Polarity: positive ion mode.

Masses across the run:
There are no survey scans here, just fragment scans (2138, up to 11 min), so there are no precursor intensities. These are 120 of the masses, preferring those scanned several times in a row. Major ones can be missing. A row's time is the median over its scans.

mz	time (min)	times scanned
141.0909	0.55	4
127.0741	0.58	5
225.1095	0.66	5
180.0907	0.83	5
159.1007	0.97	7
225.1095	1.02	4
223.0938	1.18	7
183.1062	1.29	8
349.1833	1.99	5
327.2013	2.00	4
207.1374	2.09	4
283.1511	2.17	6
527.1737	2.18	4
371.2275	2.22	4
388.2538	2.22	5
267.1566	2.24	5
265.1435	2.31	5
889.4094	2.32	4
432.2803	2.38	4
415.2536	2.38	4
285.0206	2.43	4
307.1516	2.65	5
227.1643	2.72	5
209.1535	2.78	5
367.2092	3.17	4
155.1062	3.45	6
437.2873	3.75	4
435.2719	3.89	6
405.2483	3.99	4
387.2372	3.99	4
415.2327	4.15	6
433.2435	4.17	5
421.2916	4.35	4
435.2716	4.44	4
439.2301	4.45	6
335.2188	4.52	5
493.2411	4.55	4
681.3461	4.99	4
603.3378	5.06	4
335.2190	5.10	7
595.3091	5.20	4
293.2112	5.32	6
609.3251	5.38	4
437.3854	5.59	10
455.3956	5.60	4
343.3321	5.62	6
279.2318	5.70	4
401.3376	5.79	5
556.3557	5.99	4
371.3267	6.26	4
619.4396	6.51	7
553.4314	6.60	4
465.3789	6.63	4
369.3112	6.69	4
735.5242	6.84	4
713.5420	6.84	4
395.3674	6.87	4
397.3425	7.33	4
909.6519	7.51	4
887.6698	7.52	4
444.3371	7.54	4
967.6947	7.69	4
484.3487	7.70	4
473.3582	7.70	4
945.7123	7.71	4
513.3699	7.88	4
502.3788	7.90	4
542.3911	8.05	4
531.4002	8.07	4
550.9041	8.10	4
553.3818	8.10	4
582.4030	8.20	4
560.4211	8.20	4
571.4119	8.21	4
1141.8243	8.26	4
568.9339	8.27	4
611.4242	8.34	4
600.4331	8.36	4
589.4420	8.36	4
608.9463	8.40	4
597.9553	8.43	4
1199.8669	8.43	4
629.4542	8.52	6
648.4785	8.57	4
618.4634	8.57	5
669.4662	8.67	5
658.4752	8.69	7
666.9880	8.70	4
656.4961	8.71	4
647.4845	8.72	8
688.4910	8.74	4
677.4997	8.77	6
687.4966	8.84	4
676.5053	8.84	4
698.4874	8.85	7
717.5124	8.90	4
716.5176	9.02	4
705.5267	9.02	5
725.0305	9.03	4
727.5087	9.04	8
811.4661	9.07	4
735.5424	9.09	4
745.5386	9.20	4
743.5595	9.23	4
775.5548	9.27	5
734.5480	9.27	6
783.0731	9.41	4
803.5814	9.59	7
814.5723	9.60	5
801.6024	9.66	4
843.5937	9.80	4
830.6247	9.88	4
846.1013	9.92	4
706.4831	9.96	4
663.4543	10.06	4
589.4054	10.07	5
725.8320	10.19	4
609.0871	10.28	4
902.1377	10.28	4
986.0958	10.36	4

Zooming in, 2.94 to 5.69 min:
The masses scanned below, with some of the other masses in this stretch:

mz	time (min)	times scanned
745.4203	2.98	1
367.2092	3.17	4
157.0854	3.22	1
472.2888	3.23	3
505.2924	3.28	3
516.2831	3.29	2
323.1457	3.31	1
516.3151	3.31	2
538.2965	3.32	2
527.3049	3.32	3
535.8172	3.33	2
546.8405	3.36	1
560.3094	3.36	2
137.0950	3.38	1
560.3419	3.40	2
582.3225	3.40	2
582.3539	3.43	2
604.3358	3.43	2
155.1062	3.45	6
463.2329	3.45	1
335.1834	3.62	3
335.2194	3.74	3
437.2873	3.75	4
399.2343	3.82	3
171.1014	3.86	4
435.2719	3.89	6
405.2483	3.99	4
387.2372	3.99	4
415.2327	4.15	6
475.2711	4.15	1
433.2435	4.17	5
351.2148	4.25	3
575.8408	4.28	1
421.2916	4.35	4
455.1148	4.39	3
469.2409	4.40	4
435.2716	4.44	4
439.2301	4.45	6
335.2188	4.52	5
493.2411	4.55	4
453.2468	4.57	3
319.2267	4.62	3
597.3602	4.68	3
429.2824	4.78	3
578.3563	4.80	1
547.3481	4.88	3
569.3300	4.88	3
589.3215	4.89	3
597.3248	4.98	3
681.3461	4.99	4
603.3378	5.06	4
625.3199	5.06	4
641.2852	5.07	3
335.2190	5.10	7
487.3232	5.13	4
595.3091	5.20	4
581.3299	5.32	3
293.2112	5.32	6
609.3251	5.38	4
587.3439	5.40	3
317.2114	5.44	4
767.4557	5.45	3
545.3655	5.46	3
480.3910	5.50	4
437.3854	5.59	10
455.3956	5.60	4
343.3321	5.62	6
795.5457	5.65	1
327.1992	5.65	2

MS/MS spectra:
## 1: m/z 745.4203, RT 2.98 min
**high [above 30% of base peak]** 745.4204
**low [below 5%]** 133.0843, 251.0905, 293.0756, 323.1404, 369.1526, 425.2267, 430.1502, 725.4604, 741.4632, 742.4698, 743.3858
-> Best ion formula, uncertain: C32H66NaO17+. A better scan would help confirm this.

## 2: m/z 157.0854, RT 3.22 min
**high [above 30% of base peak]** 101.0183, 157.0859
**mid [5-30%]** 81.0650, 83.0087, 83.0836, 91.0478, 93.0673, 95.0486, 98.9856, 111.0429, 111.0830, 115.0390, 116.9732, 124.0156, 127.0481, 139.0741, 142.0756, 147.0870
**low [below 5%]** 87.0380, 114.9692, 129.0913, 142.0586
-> Ion formula C8H13O3+; adduct and structure open. A better scan would help confirm this.

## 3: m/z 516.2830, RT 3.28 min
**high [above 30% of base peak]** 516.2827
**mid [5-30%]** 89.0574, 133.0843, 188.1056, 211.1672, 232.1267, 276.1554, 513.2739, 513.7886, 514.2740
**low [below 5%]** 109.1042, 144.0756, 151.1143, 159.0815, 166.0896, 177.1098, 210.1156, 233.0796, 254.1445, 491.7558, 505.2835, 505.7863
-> Best ion formula, uncertain: C22H46NO10S+. A better scan would help confirm this.

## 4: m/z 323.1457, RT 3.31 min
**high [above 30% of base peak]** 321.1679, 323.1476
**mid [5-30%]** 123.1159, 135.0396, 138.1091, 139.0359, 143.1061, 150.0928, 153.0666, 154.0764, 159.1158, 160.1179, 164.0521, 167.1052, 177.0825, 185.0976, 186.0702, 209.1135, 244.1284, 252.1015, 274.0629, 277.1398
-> Mass differences fit CH2O2 to 277.1398. Small ions: 159.1158 C12H15+, 123.1159 C9H15+.

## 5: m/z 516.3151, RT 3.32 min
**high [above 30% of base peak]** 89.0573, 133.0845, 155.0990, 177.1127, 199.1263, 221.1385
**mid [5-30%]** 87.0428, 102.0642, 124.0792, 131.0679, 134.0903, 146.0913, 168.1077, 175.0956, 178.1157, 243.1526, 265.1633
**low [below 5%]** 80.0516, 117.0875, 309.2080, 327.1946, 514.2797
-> Best ion formula, uncertain: C26H46NO9+. A better scan would help confirm this.

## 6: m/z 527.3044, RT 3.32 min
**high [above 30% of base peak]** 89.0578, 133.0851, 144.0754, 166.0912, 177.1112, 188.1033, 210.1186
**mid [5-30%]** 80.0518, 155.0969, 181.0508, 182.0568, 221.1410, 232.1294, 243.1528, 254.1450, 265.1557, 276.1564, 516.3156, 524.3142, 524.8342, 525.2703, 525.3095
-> Best ion formula, uncertain: C24H47O12+. A better scan would help confirm this. Much of the strong signal is not assigned to this ion.

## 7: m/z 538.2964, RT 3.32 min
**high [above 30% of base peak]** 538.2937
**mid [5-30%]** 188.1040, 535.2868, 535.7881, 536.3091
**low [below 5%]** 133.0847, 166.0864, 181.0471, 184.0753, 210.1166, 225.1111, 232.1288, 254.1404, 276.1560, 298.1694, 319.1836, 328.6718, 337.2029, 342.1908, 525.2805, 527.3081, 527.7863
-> Small ions: 166.0864 C9H12NO2+.

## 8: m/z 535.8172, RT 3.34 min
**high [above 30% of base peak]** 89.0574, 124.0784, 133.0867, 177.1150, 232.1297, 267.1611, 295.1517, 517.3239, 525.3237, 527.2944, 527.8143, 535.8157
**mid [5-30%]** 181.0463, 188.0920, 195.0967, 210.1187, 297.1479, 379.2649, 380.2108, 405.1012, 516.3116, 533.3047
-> Unassigned.

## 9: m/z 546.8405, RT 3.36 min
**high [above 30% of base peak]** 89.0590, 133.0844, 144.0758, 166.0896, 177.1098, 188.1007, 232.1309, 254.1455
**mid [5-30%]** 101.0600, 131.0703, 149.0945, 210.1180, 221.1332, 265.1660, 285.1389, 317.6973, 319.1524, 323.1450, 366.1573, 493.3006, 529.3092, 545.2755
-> Small ions: 144.0758 C5H10N3O2+, 131.0703 C6H11O3+, 101.0600 C5H9O2+, 89.0590 C4H9O2+.

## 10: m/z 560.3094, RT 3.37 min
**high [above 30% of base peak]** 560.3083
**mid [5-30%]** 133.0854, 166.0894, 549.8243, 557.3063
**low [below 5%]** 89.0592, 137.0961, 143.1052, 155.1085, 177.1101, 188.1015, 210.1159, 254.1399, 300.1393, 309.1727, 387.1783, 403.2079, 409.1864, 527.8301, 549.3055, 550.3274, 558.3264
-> Small ions: 137.0961 C9H13O+, 89.0592 C4H9O2+.

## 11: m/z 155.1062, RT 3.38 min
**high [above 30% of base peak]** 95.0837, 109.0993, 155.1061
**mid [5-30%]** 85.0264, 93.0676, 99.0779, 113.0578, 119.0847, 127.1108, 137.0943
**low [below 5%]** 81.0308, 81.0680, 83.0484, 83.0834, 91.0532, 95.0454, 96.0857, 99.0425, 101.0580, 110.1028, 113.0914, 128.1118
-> Best ion formula, uncertain: C9H15O2+. A better scan would help confirm this.

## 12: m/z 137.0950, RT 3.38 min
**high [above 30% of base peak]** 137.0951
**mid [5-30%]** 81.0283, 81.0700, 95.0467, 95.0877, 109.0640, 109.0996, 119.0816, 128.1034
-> Likely formula C9H12O ([M+H]+, ion C9H13O+).

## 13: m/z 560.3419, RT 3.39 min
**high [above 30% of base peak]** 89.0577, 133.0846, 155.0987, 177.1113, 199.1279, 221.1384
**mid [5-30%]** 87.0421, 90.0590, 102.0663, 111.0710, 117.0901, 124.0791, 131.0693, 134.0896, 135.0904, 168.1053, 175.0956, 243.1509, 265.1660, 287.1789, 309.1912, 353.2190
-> Best ion formula, uncertain: C28H50NO10+. A better scan would help confirm this.

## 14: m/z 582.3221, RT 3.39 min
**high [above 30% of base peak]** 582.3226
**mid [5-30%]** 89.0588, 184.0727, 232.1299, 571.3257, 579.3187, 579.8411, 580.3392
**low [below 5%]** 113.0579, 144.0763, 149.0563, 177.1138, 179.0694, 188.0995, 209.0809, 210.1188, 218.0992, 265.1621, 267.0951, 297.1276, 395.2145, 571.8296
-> Small ions: 144.0763 C5H10N3O2+, 89.0588 C4H9O2+.

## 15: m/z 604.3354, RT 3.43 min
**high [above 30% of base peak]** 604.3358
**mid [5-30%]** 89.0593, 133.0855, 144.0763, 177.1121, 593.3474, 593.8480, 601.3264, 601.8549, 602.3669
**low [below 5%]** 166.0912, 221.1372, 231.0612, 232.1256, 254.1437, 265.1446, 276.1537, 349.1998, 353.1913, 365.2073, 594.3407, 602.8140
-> Small ions: 144.0763 C5H10N3O2+, 133.0855 C6H13O3+, 89.0593 C4H9O2+.

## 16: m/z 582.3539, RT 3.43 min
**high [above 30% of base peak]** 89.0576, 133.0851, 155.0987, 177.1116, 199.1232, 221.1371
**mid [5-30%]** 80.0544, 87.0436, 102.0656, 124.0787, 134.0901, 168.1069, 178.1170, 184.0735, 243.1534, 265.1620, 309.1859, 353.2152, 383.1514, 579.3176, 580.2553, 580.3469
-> Small ions: 102.0656 C3H8N3O+, 87.0436 C4H7O2+.

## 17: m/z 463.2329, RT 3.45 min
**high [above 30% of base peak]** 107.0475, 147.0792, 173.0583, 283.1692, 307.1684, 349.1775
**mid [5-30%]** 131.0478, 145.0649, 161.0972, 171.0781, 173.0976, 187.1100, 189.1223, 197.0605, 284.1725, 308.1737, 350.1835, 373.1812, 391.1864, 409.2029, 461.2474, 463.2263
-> Ion formula C25H35O8+; adduct and structure open. A better scan would help confirm this.

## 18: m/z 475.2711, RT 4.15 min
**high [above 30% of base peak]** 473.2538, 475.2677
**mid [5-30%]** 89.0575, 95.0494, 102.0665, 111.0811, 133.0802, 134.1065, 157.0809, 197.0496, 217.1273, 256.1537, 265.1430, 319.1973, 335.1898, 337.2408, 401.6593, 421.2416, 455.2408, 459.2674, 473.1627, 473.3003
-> Small ions: 95.0494 C6H7O+.

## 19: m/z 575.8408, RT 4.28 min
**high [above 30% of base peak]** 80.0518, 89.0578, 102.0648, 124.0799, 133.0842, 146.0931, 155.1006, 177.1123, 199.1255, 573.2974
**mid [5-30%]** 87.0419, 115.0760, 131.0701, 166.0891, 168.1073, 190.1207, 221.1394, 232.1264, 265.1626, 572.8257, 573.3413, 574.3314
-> Small ions: 131.0701 C6H11O3+.

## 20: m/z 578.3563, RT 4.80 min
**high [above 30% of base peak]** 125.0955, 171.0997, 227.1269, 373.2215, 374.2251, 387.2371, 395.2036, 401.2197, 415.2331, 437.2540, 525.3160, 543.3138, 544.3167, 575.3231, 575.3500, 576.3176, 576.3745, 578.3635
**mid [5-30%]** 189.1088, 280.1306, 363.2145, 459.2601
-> Best ion formula, uncertain: C28H52NO11+. A better scan would help confirm this.

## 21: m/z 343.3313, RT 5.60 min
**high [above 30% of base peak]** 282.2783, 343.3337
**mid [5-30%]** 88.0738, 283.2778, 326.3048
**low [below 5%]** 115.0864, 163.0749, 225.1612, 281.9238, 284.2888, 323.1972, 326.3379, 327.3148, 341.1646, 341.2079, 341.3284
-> Mass differences fit NH3 to 326.3048. Candidate ion formulas, none certain: C20H43N2O2+, score 0.80. The first would be C20H42N2O2 as [M+H]+. If C20H43N2O2+: fragments: 326.3048 C20H40NO2+, 282.2783 C18H36NO+.

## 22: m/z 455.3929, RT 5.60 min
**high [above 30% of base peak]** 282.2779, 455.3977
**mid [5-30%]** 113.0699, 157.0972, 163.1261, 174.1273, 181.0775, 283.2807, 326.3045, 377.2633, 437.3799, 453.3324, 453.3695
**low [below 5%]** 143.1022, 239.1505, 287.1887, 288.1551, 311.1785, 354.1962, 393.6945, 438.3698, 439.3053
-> Small ions: 174.1273 C12H16N+, 157.0972 C7H13N2O2+.

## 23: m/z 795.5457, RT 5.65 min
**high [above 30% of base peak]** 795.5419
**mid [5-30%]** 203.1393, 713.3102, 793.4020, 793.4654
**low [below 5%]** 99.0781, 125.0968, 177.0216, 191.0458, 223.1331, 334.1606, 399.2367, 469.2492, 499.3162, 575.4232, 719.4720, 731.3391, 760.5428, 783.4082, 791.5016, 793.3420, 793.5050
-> Best ion formula, uncertain: C39H80NaO14+. Another ion of the same compound would help confirm this.

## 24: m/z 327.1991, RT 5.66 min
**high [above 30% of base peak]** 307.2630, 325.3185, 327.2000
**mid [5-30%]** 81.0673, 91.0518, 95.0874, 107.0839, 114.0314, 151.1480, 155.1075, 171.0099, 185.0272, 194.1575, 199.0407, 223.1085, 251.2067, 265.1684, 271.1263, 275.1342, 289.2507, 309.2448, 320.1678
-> Best ion formula, uncertain: C18H31O3S+. A better scan would help confirm this.

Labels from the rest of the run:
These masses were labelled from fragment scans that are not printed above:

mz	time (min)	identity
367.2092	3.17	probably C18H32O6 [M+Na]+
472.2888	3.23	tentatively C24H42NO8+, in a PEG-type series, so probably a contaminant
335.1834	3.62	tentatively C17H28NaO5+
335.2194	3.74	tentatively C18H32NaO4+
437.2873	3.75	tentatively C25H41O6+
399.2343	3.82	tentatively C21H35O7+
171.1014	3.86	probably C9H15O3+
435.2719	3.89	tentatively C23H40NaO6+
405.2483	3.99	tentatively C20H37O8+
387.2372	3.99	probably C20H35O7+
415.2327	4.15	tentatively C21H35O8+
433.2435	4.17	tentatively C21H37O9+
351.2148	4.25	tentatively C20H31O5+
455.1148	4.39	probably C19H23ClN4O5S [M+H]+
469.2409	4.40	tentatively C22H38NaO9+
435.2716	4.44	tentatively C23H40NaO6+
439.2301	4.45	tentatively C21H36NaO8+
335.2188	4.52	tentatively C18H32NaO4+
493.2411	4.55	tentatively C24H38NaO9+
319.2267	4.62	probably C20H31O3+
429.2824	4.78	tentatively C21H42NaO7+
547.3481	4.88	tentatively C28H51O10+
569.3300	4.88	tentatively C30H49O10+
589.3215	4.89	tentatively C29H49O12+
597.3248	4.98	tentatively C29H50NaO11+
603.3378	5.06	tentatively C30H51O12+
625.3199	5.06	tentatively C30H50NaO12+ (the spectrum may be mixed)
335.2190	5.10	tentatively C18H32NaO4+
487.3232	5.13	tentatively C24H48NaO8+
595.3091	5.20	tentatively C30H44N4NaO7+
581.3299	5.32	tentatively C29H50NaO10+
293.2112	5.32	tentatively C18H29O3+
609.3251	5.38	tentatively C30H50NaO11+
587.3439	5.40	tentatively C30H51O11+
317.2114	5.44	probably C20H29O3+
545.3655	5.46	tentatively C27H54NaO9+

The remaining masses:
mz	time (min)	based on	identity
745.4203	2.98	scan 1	tentatively C32H66NaO17+
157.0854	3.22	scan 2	probably C8H13O3+
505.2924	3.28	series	likely an ethoxylated polymer, in a series with steps of C2H4O
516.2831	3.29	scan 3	tentatively C22H46NO10S+, in a PEG-type series, so probably a contaminant
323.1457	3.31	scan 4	unknown
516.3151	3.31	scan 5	tentatively C26H46NO9+, in a PEG-type series, so probably a contaminant
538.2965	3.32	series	likely an ethoxylated polymer, in a series with steps of C2H4O
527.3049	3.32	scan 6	tentatively C24H47O12+ (the spectrum may be mixed), in a PEG-type series, so probably a contaminant
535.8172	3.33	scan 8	unknown
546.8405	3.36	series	likely an ethoxylated polymer, in a series with steps of C2H4O
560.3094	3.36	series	likely an ethoxylated polymer, in a series with steps of C2H4O
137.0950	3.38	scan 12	probably C9H12O [M+H]+
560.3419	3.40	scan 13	tentatively C28H50NO10+, in a PEG-type series, so probably a contaminant
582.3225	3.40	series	likely an ethoxylated polymer, in a series with steps of C2H4O
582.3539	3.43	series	likely an ethoxylated polymer, in a series with steps of C2H4O
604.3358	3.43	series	likely an ethoxylated polymer, in a series with steps of C2H4O
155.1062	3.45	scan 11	tentatively C9H15O2+
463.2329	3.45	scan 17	probably C25H35O8+
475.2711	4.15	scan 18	unknown
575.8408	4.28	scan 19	unknown
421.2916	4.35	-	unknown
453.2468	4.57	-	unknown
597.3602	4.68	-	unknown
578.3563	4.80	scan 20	tentatively C28H52NO11+
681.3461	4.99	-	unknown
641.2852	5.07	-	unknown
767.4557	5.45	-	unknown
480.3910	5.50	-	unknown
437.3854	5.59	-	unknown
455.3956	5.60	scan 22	unknown
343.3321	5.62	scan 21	unknown
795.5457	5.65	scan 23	tentatively C39H80NaO14+
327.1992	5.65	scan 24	tentatively C18H31O3S+